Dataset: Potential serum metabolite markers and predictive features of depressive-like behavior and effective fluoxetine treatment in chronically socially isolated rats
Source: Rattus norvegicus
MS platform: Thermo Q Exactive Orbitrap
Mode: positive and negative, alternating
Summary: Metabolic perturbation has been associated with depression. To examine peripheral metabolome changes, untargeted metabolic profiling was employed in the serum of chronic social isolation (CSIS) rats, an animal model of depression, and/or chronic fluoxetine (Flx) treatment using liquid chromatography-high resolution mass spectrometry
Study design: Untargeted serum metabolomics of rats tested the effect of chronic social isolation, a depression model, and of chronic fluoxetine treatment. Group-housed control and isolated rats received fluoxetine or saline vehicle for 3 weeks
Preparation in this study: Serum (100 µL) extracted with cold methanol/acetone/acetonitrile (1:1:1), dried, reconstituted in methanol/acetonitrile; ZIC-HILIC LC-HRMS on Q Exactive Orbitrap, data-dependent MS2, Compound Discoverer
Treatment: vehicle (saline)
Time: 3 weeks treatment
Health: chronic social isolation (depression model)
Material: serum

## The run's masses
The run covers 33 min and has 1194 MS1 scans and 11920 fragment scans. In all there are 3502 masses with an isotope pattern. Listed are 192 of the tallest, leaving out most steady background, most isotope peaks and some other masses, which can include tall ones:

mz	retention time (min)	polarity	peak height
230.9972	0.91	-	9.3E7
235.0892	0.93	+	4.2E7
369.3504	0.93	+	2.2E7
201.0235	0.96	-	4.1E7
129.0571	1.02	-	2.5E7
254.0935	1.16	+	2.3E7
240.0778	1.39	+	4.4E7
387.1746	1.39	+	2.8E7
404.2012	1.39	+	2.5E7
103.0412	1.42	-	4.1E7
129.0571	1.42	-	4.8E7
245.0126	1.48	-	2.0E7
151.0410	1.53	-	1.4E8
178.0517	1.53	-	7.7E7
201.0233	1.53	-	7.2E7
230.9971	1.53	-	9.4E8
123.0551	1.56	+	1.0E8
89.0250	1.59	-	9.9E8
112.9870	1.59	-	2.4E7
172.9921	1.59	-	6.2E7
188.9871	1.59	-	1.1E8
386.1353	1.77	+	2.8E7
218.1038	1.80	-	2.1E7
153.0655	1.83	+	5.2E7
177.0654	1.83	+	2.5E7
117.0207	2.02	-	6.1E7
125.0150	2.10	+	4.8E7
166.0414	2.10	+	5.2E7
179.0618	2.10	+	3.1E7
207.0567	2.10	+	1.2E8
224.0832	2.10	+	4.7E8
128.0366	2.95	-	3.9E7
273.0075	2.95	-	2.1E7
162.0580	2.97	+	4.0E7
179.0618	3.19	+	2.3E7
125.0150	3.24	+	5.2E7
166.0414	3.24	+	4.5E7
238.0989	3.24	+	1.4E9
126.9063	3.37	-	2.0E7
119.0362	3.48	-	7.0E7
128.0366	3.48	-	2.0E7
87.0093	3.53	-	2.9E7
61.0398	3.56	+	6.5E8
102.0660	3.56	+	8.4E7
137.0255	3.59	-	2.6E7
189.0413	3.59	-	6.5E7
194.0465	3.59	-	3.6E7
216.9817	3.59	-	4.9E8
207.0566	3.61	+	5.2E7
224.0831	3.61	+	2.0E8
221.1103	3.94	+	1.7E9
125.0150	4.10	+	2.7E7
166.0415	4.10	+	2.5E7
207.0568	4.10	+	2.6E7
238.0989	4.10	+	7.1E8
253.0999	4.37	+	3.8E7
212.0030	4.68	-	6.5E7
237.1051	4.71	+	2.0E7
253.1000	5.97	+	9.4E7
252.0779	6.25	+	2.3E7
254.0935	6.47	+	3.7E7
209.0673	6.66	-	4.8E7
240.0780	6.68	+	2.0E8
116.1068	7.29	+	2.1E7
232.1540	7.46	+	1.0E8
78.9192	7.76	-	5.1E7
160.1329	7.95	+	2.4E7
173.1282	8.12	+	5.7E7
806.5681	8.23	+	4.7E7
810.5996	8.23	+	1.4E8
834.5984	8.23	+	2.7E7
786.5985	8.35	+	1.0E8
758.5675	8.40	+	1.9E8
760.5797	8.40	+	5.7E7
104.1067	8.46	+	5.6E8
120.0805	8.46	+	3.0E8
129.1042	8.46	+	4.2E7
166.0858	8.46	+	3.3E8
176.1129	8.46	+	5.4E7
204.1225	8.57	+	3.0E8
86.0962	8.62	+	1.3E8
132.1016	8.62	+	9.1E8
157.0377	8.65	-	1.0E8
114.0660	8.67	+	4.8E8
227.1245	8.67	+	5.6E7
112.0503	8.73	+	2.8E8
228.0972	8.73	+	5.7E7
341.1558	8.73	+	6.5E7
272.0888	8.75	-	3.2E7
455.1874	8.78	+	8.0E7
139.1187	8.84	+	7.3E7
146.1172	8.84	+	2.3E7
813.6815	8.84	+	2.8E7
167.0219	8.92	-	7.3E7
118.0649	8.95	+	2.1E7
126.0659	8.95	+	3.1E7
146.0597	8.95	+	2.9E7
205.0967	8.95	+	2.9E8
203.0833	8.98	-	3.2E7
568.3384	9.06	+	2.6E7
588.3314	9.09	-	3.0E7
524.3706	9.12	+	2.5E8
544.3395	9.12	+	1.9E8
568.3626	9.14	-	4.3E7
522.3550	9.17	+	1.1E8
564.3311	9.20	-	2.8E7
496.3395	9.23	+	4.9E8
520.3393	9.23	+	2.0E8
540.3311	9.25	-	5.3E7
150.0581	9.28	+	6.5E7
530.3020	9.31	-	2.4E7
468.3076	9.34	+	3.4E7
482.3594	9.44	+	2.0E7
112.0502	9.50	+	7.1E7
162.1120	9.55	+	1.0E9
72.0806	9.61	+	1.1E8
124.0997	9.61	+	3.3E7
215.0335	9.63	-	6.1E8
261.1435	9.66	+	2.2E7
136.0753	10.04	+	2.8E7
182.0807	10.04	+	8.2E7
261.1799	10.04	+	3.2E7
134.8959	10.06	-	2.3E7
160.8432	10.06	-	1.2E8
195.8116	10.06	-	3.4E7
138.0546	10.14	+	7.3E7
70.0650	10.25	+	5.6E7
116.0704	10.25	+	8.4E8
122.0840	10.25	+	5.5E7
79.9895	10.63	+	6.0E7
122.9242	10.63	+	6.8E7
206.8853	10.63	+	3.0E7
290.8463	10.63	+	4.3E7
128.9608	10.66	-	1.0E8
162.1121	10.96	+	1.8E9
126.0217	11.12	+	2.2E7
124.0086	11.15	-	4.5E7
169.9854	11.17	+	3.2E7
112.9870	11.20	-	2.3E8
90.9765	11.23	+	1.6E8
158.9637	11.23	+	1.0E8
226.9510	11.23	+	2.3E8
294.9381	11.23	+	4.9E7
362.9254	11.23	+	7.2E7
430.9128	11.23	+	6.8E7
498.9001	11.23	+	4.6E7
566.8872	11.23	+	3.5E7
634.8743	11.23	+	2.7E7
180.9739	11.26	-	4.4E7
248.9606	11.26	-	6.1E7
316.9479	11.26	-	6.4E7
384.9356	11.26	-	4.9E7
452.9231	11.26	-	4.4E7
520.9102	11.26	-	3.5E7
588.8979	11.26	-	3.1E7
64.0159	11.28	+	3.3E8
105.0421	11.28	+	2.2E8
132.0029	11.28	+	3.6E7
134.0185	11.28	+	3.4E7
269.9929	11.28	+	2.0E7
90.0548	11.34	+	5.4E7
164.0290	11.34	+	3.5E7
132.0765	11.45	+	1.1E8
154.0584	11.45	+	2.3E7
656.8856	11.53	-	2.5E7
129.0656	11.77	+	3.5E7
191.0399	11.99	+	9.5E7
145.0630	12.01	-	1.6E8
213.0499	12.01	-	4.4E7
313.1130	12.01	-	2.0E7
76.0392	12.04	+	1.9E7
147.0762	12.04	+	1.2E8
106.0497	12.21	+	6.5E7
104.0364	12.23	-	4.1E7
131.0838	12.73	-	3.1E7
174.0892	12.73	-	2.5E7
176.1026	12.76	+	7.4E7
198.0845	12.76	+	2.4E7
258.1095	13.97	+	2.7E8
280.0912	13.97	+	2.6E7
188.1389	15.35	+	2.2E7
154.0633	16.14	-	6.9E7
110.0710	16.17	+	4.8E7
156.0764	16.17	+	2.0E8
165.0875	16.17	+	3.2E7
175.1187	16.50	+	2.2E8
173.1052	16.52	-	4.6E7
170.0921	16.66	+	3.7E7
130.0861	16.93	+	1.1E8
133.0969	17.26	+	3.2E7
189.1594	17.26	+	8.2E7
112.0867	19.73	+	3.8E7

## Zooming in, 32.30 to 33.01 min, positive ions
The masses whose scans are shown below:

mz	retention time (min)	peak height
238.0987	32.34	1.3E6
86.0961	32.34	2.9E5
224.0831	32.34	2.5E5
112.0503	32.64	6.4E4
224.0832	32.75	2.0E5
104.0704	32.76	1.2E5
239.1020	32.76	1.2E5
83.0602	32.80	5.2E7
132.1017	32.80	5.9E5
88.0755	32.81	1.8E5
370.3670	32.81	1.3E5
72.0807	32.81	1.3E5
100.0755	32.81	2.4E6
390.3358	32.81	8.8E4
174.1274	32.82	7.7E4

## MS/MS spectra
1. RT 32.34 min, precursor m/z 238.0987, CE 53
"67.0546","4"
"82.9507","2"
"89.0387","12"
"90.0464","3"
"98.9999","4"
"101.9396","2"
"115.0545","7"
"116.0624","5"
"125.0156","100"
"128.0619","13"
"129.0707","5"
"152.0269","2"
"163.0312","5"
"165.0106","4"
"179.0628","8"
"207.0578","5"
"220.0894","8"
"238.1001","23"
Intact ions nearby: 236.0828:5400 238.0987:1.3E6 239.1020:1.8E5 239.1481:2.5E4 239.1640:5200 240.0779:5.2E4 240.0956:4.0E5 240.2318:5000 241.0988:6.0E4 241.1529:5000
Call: Formula C13H16ClNO, ion [M+H]+. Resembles Ketamine (CNC1(c2ccccc2Cl)CCCCC1=O) but not peak for peak; possibly an isomer.
Peak assignments:
67.0546: C5H7+
89.0387: C7H5+
98.9999: C5H4Cl+
115.0545: C9H7+
125.0156: C7H6Cl+
128.0619: C10H8+•
129.0707: C10H9+
152.0269: C8H7ClN+
163.0312: C10H8Cl+
165.0106: C9H6ClO+
238.1001: C13H17ClNO+ (precursor)

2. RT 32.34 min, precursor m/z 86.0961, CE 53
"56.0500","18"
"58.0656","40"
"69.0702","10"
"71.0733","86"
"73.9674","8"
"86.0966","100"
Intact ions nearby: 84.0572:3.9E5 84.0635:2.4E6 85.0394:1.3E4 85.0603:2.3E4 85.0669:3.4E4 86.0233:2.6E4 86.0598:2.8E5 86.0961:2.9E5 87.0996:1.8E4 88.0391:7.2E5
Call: The ion is C5H12N+. Estimated probability 1.00.
Peak assignments:
56.0500: C3H6N+
58.0656: C3H8N+
69.0702: C5H9+
86.0966: C5H12N+ (precursor)

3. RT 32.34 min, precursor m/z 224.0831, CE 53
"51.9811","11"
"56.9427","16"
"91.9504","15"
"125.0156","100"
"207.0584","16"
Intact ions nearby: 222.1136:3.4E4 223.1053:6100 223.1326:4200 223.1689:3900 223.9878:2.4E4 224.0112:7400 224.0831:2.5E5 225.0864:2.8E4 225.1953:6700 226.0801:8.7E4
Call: The ion is C12H15ClNO+. Estimated probability 0.92. Class: Benzene and substituted derivatives.
Peak assignments:
125.0156: C7H6Cl+
207.0584: C12H12ClO+

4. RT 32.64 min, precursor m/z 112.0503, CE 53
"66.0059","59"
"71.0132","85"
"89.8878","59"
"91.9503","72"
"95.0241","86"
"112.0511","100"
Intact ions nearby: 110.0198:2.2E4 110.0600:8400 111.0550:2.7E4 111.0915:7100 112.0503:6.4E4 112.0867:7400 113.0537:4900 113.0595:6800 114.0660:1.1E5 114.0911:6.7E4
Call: Likely formula C4H5N3O ([M+H]+, ion C4H6N3O+). Some main peaks are unassigned, so the spectrum may be mixed.

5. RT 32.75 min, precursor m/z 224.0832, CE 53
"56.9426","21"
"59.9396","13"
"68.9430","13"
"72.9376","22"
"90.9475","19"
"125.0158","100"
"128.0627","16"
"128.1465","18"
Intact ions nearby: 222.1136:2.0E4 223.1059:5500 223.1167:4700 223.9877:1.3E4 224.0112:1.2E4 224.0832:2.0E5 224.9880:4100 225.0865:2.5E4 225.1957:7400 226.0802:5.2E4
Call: Tentative composition C12H15ClNO+. Estimated probability 0.81.
Peak assignments:
125.0158: C7H6Cl+
128.0627: C10H8+•

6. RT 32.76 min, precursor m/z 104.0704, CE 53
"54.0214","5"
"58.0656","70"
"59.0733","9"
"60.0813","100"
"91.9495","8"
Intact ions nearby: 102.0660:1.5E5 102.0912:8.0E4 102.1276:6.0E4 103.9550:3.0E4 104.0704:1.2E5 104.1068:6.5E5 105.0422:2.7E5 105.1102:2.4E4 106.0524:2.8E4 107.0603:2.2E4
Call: Likely formula C4H9NO2 ([M+H]+, ion C4H10NO2+). Estimated probability 0.74. The spectrum may be mixed.
Peak assignments:
58.0656: C3H8N+
60.0813: C3H10N+

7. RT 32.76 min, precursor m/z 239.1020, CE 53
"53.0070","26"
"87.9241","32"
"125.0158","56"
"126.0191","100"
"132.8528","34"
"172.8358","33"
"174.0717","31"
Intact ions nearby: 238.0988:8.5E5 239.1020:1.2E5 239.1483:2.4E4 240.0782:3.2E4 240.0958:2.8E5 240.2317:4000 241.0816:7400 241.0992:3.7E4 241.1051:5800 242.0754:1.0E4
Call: The ion is C13H17ClNO+. The selected precursor is its M+1 isotope peak.

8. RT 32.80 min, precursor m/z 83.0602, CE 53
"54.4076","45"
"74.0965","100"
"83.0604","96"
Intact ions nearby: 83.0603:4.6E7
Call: The ion is C4H7N2+. A better scan would help confirm this. Some main peaks are unassigned, so the spectrum may be mixed.

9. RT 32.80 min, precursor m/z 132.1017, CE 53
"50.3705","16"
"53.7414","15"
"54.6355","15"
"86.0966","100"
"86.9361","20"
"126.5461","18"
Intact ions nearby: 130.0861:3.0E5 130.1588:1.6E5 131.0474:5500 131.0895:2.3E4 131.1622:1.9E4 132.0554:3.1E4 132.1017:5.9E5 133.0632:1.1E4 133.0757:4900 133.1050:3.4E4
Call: Likely formula C6H13NO2 ([M+H]+, ion C6H14NO2+). Estimated probability 0.71. Class: Carboxylic acids and derivatives. A better scan would help confirm this.
Possible structures for C6H13NO2 [M+H]+ (probability):
Isoleucine, CCC(C)C(N)C(=O)O (0.25)
Leucine, CC(C)CC(N)C(=O)O (0.04)
something else (0.71)
Peak assignments:
86.0966: C5H12N+

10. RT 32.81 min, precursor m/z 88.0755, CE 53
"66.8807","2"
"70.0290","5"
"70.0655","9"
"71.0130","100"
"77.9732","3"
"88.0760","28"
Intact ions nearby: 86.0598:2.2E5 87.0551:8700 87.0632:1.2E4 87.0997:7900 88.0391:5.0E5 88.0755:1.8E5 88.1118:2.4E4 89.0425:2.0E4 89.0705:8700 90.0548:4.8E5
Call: Tentative composition C4H10NO+. Some main peaks are unassigned, so the spectrum may be mixed. The spectrum may be mixed.

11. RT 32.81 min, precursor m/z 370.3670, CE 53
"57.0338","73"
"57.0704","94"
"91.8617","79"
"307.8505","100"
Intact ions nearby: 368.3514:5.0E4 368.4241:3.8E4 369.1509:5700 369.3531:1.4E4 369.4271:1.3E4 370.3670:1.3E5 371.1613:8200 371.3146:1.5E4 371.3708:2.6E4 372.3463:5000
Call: Tentative composition C23H48NO2+. Some main peaks are unassigned, so the spectrum may be mixed.

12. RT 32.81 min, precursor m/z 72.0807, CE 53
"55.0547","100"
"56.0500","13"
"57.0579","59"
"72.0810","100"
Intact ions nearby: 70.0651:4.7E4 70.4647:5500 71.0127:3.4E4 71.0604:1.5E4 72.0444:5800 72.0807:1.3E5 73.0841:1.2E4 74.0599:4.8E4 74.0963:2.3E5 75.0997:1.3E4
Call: Likely formula C4H9N ([M+H]+, ion C4H10N+). Estimated probability 0.85.
Peak assignments:
55.0547: C4H7+
56.0500: C3H6N+
72.0810: C4H10N+ (precursor)

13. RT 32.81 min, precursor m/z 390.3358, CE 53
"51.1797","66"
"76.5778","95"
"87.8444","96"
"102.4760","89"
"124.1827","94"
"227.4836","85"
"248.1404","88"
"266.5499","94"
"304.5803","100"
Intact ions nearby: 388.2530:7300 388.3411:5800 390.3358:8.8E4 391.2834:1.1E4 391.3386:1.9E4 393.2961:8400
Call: Tentative composition C25H44NO2+. A better scan would help confirm this. Some main peaks are unassigned, so the spectrum may be mixed.

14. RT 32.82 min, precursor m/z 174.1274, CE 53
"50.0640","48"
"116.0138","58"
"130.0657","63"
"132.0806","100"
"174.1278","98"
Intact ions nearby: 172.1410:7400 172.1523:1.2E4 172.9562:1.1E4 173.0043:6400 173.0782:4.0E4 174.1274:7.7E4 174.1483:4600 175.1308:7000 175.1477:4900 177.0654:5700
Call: Likely formula C12H15N ([M+H]+, ion C12H16N+). Estimated probability 0.84.
Possible structures (probability):
5-methyl-3-propan-2-yl-3H-indole, Cc1ccc2c(c1)C(C(C)C)C=N2 as [M+H]+ (0.06)
Pentedrone, CCCC(NC)C(=O)c1ccccc1 as [M+H-H2O]+ (0.04)
7-propan-2-yl-7,8-dihydroisoquinoline, CC(C)C1C=Cc2ccncc2C1 as [M+H]+ (0.04)
something else (0.86)
Peak assignments:
130.0657: C9H8N+
132.0806: C9H10N+
174.1278: C12H16N+ (precursor)

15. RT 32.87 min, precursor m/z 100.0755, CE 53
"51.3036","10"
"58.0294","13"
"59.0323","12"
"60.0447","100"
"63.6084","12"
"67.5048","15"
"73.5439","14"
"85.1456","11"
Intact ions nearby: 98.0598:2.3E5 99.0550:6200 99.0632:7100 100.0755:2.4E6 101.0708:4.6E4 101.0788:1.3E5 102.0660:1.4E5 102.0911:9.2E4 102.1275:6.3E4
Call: The ion is C5H10NO+. Estimated probability 1.00.
Peak assignments:
58.0294: C2H4NO+
60.0447: C2H6NO+

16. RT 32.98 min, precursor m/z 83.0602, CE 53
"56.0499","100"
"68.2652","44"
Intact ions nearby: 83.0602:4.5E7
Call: Likely formula C4H6N2 ([M+H]+, ion C4H7N2+). A better scan would help confirm this. Estimated probability 0.71.
Possible structures for C4H6N2 [M+H]+ (probability):
Fomepizole, Cc1cn[nH]c1 (0.37)
1-Methylimidazole, Cn1ccnc1 (0.11)
4-methylimidazole, Cc1cnc[nH]1 (0.05)
something else (0.47)
Peak assignments:
56.0499: C3H6N+

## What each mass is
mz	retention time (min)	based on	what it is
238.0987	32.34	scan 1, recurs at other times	tentatively Ketamine or an isomer, C13H16ClNO [M+H]+ (perhaps background, or a peak's tail)
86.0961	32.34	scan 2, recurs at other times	C5H12N+ (perhaps background, or a peak's tail)
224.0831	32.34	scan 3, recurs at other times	C12H15ClNO+ (perhaps background, or a peak's tail)
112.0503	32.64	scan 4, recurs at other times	probably C4H5N3O [M+H]+ (the spectrum may be mixed) (perhaps background, or a peak's tail)
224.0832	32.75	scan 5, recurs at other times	tentatively C12H15ClNO+ (perhaps background, or a peak's tail)
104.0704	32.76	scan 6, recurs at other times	probably C4H9NO2 [M+H]+ (the spectrum may be mixed) (perhaps background, or a peak's tail)
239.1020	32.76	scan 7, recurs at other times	perhaps an isotope peak of C13H17ClNO+ (perhaps background, or a peak's tail)
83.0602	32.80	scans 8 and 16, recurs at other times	probably C4H6N2 [M+H]+ (perhaps background, or a peak's tail)
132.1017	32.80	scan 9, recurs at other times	probably C6H13NO2 [M+H]+ (perhaps background, or a peak's tail)
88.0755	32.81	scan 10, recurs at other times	tentatively C4H10NO+ (the spectrum may be mixed) (perhaps background, or a peak's tail)
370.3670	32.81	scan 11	tentatively C23H48NO2+ (the spectrum may be mixed)
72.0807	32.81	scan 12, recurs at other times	probably C4H9N [M+H]+ (perhaps background, or a peak's tail)
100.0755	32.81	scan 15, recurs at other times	C5H10NO+ (perhaps background, or a peak's tail)
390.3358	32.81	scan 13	tentatively C25H44NO2+ (the spectrum may be mixed)
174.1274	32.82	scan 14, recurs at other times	probably C12H15N [M+H]+ (perhaps background, or a peak's tail)